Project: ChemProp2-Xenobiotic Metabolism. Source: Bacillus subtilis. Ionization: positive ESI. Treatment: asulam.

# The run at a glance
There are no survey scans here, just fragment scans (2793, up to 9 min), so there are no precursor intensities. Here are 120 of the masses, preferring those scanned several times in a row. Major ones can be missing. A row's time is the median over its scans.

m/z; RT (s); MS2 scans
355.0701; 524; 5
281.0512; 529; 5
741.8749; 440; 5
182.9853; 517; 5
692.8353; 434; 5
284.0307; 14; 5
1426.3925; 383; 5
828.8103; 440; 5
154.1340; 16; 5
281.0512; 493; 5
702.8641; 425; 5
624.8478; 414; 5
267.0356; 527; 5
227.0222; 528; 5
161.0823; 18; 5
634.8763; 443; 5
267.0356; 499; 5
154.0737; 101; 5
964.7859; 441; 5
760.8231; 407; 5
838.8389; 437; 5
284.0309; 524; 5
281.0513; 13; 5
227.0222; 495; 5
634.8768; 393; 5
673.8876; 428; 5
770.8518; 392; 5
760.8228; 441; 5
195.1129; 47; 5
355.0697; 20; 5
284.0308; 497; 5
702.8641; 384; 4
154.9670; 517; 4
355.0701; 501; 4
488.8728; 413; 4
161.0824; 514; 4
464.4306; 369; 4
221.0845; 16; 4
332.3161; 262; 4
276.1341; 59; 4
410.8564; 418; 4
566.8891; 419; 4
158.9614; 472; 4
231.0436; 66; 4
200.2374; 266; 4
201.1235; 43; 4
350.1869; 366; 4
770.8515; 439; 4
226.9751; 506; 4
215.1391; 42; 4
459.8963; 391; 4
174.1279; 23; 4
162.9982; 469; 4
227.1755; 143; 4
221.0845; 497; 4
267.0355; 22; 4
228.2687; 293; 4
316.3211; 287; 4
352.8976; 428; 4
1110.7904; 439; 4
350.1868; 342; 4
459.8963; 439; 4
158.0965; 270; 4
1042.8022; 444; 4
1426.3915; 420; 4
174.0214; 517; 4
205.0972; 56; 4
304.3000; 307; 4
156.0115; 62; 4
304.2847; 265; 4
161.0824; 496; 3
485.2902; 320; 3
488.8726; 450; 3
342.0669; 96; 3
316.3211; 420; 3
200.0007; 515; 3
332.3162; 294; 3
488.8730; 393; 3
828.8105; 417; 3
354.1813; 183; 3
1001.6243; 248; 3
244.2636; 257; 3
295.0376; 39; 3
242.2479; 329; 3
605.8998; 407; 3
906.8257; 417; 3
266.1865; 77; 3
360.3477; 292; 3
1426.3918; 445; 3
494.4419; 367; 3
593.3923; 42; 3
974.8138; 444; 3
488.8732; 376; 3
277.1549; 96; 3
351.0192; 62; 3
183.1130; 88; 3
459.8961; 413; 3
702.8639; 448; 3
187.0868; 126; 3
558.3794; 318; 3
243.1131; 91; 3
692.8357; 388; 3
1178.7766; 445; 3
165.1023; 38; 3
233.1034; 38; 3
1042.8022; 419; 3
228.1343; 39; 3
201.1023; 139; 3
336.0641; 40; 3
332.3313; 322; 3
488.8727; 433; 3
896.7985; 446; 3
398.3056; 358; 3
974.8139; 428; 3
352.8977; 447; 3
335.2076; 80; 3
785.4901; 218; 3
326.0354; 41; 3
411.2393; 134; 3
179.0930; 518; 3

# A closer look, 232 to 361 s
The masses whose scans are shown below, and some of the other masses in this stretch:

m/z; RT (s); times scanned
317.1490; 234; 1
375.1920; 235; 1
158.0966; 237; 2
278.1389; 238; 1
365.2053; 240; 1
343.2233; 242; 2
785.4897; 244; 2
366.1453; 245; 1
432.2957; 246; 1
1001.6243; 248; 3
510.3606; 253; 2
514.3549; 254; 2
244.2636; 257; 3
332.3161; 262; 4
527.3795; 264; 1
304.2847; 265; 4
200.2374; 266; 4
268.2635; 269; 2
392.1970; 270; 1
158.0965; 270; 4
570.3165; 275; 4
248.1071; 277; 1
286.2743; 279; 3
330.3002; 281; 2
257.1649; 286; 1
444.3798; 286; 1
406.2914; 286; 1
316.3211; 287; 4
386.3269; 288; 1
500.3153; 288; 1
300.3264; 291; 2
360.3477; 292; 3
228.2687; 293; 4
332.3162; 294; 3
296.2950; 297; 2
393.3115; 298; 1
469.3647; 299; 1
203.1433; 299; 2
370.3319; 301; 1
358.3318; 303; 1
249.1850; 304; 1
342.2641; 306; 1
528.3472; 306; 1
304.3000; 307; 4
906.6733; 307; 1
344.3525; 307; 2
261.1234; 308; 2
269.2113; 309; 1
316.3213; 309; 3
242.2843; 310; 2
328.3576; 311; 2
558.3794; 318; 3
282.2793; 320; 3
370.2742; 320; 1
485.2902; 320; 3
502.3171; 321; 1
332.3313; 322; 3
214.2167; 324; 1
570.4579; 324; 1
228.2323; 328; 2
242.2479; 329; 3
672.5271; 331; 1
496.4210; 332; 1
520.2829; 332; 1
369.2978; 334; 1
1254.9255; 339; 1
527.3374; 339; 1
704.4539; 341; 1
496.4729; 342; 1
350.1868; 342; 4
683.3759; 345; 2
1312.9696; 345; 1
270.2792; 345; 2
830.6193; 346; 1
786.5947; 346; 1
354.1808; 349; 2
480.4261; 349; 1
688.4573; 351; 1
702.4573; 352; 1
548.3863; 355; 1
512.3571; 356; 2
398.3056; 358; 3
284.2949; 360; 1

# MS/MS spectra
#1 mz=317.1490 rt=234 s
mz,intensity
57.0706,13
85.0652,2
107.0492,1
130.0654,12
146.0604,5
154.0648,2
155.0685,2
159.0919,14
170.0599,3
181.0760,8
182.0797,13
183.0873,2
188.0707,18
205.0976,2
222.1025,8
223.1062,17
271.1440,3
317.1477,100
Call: Mass differences fit CH2O2 to 271.1440. Low-mass fragments fit 159.0919 C10H11N2+, 130.0654 C9H8N+, 107.0492 C7H7O+, 85.0652 C5H9O+. No formula scored well. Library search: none.

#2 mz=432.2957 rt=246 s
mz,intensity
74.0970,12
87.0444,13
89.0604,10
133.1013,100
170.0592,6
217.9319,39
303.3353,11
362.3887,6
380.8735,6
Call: Tentative composition C22H42NO7+.
Annotated peaks:
133.1013 = C10H13+
89.0604 = C4H9O2+
87.0444 = C4H7O2+

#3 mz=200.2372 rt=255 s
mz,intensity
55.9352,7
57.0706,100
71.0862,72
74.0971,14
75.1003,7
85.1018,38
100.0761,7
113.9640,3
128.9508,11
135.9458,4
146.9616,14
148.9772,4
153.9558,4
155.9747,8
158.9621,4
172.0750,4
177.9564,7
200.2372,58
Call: Low-mass fragments fit 85.1018 C6H13+. No formula scored well. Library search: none.

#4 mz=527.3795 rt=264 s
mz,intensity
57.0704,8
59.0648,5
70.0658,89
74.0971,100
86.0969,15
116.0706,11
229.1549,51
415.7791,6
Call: Low-mass fragments fit 116.0706 C5H10NO2+, 86.0969 C5H12N+, 57.0704 C4H9+. No formula scored well. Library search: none.

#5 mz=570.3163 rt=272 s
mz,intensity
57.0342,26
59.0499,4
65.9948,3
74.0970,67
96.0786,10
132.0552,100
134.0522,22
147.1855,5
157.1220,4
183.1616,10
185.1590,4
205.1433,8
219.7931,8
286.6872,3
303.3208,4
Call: Low-mass fragments fit 74.0970 C4H12N+. Candidate ion formulas, none certain: C27H50NNaO8P+, score 0.15. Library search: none.

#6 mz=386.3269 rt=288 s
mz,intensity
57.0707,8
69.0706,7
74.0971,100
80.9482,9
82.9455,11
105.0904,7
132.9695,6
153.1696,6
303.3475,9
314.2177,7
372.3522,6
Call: Ion formula C22H44NO4+; adduct and structure open. A better scan would help confirm this.
Annotated peaks:
105.0904 = C5H13O2+
74.0971 = C4H12N+
69.0706 = C5H9+
57.0707 = C4H9+

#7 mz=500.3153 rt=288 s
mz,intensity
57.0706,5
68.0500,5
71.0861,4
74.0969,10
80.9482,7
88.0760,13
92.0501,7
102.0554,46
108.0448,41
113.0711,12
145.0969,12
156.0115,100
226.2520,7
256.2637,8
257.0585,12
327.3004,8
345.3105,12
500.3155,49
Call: Low-mass fragments fit 113.0711 C5H9N2O+, 108.0448 C6H6NO+, 102.0554 C4H8NO2+, 92.0501 C6H6N+, 88.0760 C4H10NO+, 74.0969 C4H12N+. Candidate ion formulas, none certain: C25H46N3O5S+, score 0.39. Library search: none.

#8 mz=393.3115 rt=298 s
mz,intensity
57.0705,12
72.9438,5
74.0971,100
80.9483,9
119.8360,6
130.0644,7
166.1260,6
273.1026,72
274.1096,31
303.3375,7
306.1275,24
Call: Tentative composition C23H41N2O3+. Much of the strong signal is not assigned to this ion.

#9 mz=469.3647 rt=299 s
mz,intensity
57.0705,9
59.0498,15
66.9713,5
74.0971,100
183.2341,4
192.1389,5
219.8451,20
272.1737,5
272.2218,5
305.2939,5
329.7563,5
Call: Low-mass fragments fit 74.0971 C4H12N+. Candidate ion formulas, none certain: C26H49N2O5+, score 0.12. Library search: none.

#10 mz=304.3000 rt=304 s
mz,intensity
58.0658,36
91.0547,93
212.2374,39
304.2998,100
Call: [M]+ of C21H38N: Benzododecinium, CCCCCCCCCCCC[N+](C)(C)Cc1ccccc1, or an isomer much like it. Likely class: Benzene and substituted derivatives.
Annotated peaks:
304.2998 = C21H38N+ precursor
212.2374 = C14H30N+
91.0547 = C7H7+
58.0658 = C3H8N+

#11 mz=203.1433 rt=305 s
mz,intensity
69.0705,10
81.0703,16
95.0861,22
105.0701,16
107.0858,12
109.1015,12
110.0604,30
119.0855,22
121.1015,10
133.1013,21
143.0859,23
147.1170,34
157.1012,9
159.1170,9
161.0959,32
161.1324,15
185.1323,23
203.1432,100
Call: Ion formula C14H19O+; adduct and structure open.
Annotated peaks:
203.1432 = C14H19O+ precursor
185.1323 = C14H17+
161.1324 = C12H17+
161.0959 = C11H13O+
159.1170 = C12H15+
157.1012 = C12H13+
147.1170 = C11H15+
143.0859 = C11H11+
133.1013 = C10H13+
121.1015 = C9H13+
119.0855 = C9H11+
109.1015 = C8H13+
107.0858 = C8H11+
105.0701 = C8H9+
95.0861 = C7H11+
81.0703 = C6H9+
69.0705 = C5H9+

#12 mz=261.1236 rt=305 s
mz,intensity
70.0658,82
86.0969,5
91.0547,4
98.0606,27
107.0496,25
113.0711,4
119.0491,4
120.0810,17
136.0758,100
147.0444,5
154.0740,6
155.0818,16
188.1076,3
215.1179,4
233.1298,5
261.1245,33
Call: [M+H]+ of cyclo(tyrosyl-prolyl) (C14H16N2O3); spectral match. O=C1C(Cc2ccc(O)cc2)N=C(O)C2CCCN12 A positional isomer or stereoisomer could give the same spectrum. (Organic acids and derivatives / Carboxylic acids and derivatives).
Annotated peaks:
261.1245 = C14H17N2O3+ precursor
233.1298 = C13H17N2O2+
188.1076 = C12H14NO+
155.0818 = C7H11N2O2+ from *C1N=C(O)C2CCCN2C1=O
147.0444 = C9H7O2+
136.0758 = C8H10NO+ tyrosine immonium
119.0491 = C8H7O+
113.0711 = C5H9N2O+
107.0496 = C7H7O+ hydroxybenzyl
98.0606 = C5H8NO+
70.0658 = C4H8N+ pyrrolinium (proline/pyrrolidine immonium)

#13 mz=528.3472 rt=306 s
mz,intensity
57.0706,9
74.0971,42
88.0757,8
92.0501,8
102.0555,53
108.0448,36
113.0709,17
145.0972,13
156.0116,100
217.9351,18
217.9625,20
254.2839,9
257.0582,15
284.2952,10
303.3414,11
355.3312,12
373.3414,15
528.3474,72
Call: Low-mass fragments fit 145.0972 C6H13N2O2+, 113.0709 C5H9N2O+, 108.0448 C6H6NO+, 102.0555 C4H8NO2+, 88.0757 C4H10NO+. No formula scored well. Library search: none.

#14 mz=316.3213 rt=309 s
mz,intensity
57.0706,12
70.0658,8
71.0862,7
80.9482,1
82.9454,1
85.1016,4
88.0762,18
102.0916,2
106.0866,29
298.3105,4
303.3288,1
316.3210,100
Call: Ion formula C19H42NO2+; adduct and structure open.
Annotated peaks:
316.3210 = C19H42NO2+ precursor
298.3105 = C19H40NO+
85.1016 = C6H13+
71.0862 = C5H11+
57.0706 = C4H9+

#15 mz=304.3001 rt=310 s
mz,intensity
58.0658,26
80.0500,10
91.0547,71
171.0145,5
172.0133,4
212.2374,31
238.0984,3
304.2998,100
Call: [M]+ of C21H38N: Benzododecinium, CCCCCCCCCCCC[N+](C)(C)Cc1ccccc1, or an isomer much like it. Likely class: Benzene and substituted derivatives.
Annotated peaks:
304.2998 = C21H38N+ precursor
212.2374 = C14H30N+
91.0547 = C7H7+
80.0500 = C5H6N+
58.0658 = C3H8N+

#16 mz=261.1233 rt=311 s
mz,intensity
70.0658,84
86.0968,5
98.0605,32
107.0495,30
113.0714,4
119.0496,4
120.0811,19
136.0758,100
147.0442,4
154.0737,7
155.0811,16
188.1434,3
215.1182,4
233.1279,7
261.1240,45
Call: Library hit: cyclo(tyrosyl-prolyl); C14H16N2O3; [M+H]+; O=C1C(Cc2ccc(O)cc2)N=C(O)C2CCCN12. Class: Carboxylic acids and derivatives.
Annotated peaks:
261.1240 = C14H17N2O3+ precursor
155.0811 = C7H11N2O2+ from *C1N=C(O)C2CCCN2C1=O
147.0442 = C9H7O2+
136.0758 = C8H10NO+ tyrosine immonium
119.0496 = C8H7O+
113.0714 = C5H9N2O+
107.0495 = C7H7O+ hydroxybenzyl
98.0605 = C5H8NO+
70.0658 = C4H8N+ pyrrolinium (proline/pyrrolidine immonium)

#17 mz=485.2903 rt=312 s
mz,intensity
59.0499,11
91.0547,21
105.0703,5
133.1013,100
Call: [M+H]+ of C29H40O6; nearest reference CCCc1ccc(C2OC(C(O)CO)C3OC(c4ccc(CCC)cc4)OC(CCC)C3O2)cc1, or a close isomer. (Benzenoids > Benzene and substituted derivatives).
Annotated peaks:
133.1013 = C10H13+
105.0703 = C8H9+
91.0547 = C7H7+

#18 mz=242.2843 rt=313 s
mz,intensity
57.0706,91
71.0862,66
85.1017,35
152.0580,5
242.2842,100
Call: Ion formula C16H36N+; adduct and structure open. Likely class: Organonitrogen compounds.
Annotated peaks:
242.2842 = C16H36N+ precursor
85.1017 = C6H13+
71.0862 = C5H11+
57.0706 = C4H9+

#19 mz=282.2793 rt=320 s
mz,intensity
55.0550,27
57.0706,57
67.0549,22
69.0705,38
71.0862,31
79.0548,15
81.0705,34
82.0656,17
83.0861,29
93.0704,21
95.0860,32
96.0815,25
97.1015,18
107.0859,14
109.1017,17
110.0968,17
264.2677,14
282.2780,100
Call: Low-mass fragments fit 110.0968 C7H12N+, 109.1017 C8H13+, 97.1015 C7H13+, 95.0860 C7H11+, 83.0861 C6H11+, 82.0656 C5H8N+, 79.0548 C6H7+. No formula scored well. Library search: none.

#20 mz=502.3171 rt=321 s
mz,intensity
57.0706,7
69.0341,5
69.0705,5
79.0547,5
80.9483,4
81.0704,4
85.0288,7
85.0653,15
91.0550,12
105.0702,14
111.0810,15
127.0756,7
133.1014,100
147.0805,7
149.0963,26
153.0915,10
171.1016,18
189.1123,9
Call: Comes out with scan 17, and together they fit one molecule, C29H40O6, as [M+H]+ there and [M+NH4]+ here. [M+NH4]+ of C29H40O6, probably CCCc1ccc(C2OC(C(O)CO)C3OC(c4ccc(CCC)cc4)OC(CCC)C3O2)cc1. Likely class: Benzene and substituted derivatives.
Candidates for C29H40O6 [M+NH4]+, with the chance of each:
CCCc1ccc(C2OC(C(O)CO)C3OC(c4ccc(CCC)cc4)OC(CCC)C3O2)cc1: 0.80
not listed: 0.20
Annotated peaks:
189.1123 = C9H17O4+
171.1016 = C9H15O3+
153.0915 = C9H13O2+
149.0963 = C10H13O+
147.0805 = C10H11O+
133.1014 = C10H13+
127.0756 = C7H11O2+
111.0810 = C7H11O+
105.0702 = C8H9+
91.0550 = C7H7+ benzyl/tropylium
85.0653 = C5H9O+
85.0288 = C4H5O2+
79.0547 = C6H7+
69.0705 = C5H9+
69.0341 = C4H5O+
57.0706 = C4H9+

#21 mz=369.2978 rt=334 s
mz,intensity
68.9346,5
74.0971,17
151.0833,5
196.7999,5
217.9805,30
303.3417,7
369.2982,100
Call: Ion formula C20H42NaO4+; adduct and structure open. Another ion of the same compound would help confirm this.

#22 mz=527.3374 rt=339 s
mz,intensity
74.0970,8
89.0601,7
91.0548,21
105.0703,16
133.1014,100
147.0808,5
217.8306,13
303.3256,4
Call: Ion C32H47O6+, likely [M+H]+ of C32H46O6; structure open.
Annotated peaks:
147.0808 = C10H11O+
133.1014 = C10H13+
105.0703 = C8H9+
91.0548 = C7H7+

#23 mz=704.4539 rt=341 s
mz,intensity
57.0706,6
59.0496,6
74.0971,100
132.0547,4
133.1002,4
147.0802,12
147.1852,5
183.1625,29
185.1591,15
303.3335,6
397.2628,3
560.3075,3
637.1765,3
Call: Low-mass fragments fit 147.0802 C10H11O+, 59.0496 C3H7O+. No formula scored well. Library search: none.

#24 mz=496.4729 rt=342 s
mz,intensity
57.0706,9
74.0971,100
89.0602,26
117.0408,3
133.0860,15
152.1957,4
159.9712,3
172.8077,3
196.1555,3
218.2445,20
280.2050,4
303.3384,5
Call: Tentative composition C31H62NO3+.
Annotated peaks:
74.0971 = C4H12N+
57.0706 = C4H9+

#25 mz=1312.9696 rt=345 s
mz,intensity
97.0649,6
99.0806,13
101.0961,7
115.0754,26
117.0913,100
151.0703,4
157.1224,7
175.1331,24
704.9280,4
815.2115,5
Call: [M+NH4]+ of C66H134O23; best candidate, uncertain: CC(O)COC(C)COC(C)COC(C)COC(C)COC(C)COC(C)COC(C)COC(C)COC(C)COC(C)COC(C)COC(C)COC(C)COC(C)COC(C)COC(C)COC(C)COC(C)COC(C)COC(C)COC(C)CO.
Candidates for C66H134O23 [M+NH4]+, with the chance of each:
CC(O)COC(C)COC(C)COC(C)COC(C)COC(C)COC(C)COC(C)COC(C)COC(C)COC(C)COC(C)COC(C)COC(C)COC(C)COC(C)COC(C)COC(C)COC(C)COC(C)COC(C)COC(C)CO: 0.62
not listed: 0.38
Annotated peaks:
175.1331 = C9H19O3+
157.1224 = C9H17O2+
117.0913 = C6H13O2+
115.0754 = C6H11O2+
101.0961 = C6H13O+
99.0806 = C6H11O+
97.0649 = C6H9O+

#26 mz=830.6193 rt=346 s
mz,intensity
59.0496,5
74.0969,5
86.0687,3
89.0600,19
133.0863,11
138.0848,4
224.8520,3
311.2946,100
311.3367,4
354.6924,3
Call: [M+NH4]+ of C42H84O14; probably CCCCCCCCCCCCCCCCCC(=O)OCCOCCOCCOCCOCCOCCOCCOCCOCCOCCOCCOCCO or a near isomer. Likely class: Fatty Acyls.
Annotated peaks:
311.2946 = C20H39O2+
133.0863 = C6H13O3+
89.0600 = C4H9O2+
59.0496 = C3H7O+

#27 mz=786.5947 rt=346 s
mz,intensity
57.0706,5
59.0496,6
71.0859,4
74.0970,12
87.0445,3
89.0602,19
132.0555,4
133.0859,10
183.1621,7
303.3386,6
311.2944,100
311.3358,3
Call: [M+NH4]+ of C40H80O13; a weak lead is CCCCCCCCCCCCCCCCCC(=O)OCCOCCOCCOCCOCCOCCOCCOCCOCCOCCOCCO or something close to it.
Annotated peaks:
311.2944 = C20H39O2+
133.0859 = C6H13O3+
89.0602 = C4H9O2+
71.0859 = C5H11+
59.0496 = C3H7O+
57.0706 = C4H9+

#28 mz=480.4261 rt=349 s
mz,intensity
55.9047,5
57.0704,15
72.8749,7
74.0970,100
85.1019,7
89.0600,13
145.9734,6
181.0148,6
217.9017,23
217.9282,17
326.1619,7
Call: Ion formula C26H58NO6+; adduct and structure open. Likely class: Organooxygen compounds. A better scan would help confirm this.
Annotated peaks:
85.1019 = C6H13+
57.0704 = C4H9+

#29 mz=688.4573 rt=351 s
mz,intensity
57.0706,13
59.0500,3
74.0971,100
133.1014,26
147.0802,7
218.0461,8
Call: Low-mass fragments fit 133.1014 C10H13+, 74.0971 C4H12N+. No formula scored well. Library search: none.

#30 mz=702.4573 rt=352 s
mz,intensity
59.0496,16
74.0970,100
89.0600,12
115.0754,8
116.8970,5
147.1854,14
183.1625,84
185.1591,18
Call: Low-mass fragments fit 115.0754 C6H11O2+, 89.0600 C4H9O2+, 74.0970 C4H12N+, 59.0496 C3H7O+. Candidate ion formulas, none certain: C40H64NO9+, score 0.45. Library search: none.

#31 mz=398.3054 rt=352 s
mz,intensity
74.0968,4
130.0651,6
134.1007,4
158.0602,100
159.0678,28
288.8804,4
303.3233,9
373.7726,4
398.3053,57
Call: Tentative composition C26H40NO2+.
Candidates for C26H39NO2 [M+H]+, with the chance of each:
CCCCCCCCCCCCCCCC(=O)OCc1ccc2cccnc2c1 (in silico): 0.05
quinolin-4-ylmethyl hexadecanoate, CCCCCCCCCCCCCCCC(=O)OCc1ccnc2ccccc12: 0.05
not listed: 0.90
Annotated peaks:
398.3053 = C26H40NO2+ precursor
159.0678 = C10H9NO+•
158.0602 = C10H8NO+
130.0651 = C9H8N+

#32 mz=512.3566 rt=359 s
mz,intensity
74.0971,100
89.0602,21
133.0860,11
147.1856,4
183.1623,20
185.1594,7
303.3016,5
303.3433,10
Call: Low-mass fragments fit 133.0860 C6H13O3+, 89.0602 C4H9O2+. No formula scored well. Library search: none.

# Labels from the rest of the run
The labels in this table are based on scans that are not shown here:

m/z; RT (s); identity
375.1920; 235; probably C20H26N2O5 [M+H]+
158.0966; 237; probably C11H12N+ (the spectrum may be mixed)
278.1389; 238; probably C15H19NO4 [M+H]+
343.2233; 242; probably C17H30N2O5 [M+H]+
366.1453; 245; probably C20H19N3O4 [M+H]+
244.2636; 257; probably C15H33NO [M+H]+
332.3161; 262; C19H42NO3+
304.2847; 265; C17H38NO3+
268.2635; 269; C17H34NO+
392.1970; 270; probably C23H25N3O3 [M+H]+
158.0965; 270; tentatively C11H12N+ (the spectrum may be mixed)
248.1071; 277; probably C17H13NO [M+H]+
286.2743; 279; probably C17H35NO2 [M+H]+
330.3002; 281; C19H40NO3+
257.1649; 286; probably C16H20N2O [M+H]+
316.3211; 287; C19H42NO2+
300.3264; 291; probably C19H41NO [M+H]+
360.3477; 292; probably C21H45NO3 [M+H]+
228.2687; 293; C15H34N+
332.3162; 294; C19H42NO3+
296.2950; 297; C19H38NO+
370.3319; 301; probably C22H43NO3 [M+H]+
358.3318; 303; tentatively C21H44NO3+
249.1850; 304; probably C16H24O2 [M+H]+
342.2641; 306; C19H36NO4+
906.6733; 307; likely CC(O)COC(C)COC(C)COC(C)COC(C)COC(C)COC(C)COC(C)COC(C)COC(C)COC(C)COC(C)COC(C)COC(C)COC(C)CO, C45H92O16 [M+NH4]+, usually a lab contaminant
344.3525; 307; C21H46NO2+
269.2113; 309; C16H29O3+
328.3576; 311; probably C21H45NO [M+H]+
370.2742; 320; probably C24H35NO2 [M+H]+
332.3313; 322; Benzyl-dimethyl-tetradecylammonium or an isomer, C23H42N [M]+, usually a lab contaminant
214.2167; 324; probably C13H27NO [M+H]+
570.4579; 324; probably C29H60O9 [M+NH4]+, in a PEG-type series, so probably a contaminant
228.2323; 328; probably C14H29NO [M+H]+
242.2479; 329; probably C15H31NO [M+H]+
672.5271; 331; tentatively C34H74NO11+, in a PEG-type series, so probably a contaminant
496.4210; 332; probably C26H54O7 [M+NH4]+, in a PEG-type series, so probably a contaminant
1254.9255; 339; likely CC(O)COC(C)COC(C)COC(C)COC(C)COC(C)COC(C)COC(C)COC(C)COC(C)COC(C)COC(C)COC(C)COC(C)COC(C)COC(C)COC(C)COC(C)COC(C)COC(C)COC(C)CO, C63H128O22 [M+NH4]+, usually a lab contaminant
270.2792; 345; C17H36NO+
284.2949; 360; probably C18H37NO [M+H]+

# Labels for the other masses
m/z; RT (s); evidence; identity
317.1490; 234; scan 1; unknown
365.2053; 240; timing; probably [M+Na]+ of the molecule that gives 343.2233 (C17H30N2O5)
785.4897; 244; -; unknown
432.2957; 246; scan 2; tentatively C22H42NO7+
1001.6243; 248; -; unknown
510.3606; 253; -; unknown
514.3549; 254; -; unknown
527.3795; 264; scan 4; unknown
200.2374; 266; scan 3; unknown
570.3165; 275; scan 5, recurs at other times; unknown (perhaps background, or a peak's tail)
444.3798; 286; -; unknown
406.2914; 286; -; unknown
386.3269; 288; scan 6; probably C22H44NO4+
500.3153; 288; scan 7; unknown
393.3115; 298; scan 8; tentatively C23H41N2O3+ (the spectrum may be mixed)
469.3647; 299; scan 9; unknown
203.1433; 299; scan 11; C14H19O+
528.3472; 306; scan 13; unknown
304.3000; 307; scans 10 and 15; Benzododecinium or an isomer, C21H38N [M]+, usually a lab contaminant
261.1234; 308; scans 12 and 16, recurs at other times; putatively cyclo(tyrosyl-prolyl), C14H16N2O3 [M+H]+ (perhaps background, or a peak's tail)
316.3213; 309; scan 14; C19H42NO2+
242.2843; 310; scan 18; C16H36N+
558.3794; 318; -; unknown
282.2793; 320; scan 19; unknown
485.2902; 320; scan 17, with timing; probably [M+H]+ of the molecule that gives 502.3171 (C29H40O6)
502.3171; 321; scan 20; likely CCCc1ccc(C2OC(C(O)CO)C3OC(c4ccc(CCC)cc4)OC(CCC)C3O2)cc1, C29H40O6 [M+NH4]+
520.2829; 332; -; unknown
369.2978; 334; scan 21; probably C20H42NaO4+
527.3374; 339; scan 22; probably C32H46O6 [M+H]+
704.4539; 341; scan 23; unknown
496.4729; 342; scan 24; tentatively C31H62NO3+
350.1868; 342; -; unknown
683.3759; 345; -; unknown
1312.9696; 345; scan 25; tentatively CC(O)COC(C)COC(C)COC(C)COC(C)COC(C)COC(C)COC(C)COC(C)COC(C)COC(C)COC(C)COC(C)COC(C)COC(C)COC(C)COC(C)COC(C)COC(C)COC(C)COC(C)COC(C)CO, C66H134O23 [M+NH4]+, usually a lab contaminant
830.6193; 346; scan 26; likely CCCCCCCCCCCCCCCCCC(=O)OCCOCCOCCOCCOCCOCCOCCOCCOCCOCCOCCOCCO or an isomer, C42H84O14 [M+NH4]+, usually a lab contaminant
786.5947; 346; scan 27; tentatively CCCCCCCCCCCCCCCCCC(=O)OCCOCCOCCOCCOCCOCCOCCOCCOCCOCCOCCO or an isomer, C40H80O13 [M+NH4]+, usually a lab contaminant
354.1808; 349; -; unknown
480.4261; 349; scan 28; probably C26H58NO6+
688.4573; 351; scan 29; unknown
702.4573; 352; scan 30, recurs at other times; unknown (perhaps background, or a peak's tail)
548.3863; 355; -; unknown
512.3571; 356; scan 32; unknown
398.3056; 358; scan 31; tentatively C26H40NO2+

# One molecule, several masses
- At 242 s, 2 masses probably come from one molecule, C17H30N2O5: 343.2233 [M+H]+ and 365.2053 [M+Na]+.
- At 321 s, 2 masses probably come from one molecule, likely CCCc1ccc(C2OC(C(O)CO)C3OC(c4ccc(CCC)cc4)OC(CCC)C3O2)cc1 (C29H40O6): 502.3171 [M+NH4]+ and 485.2902 [M+H]+.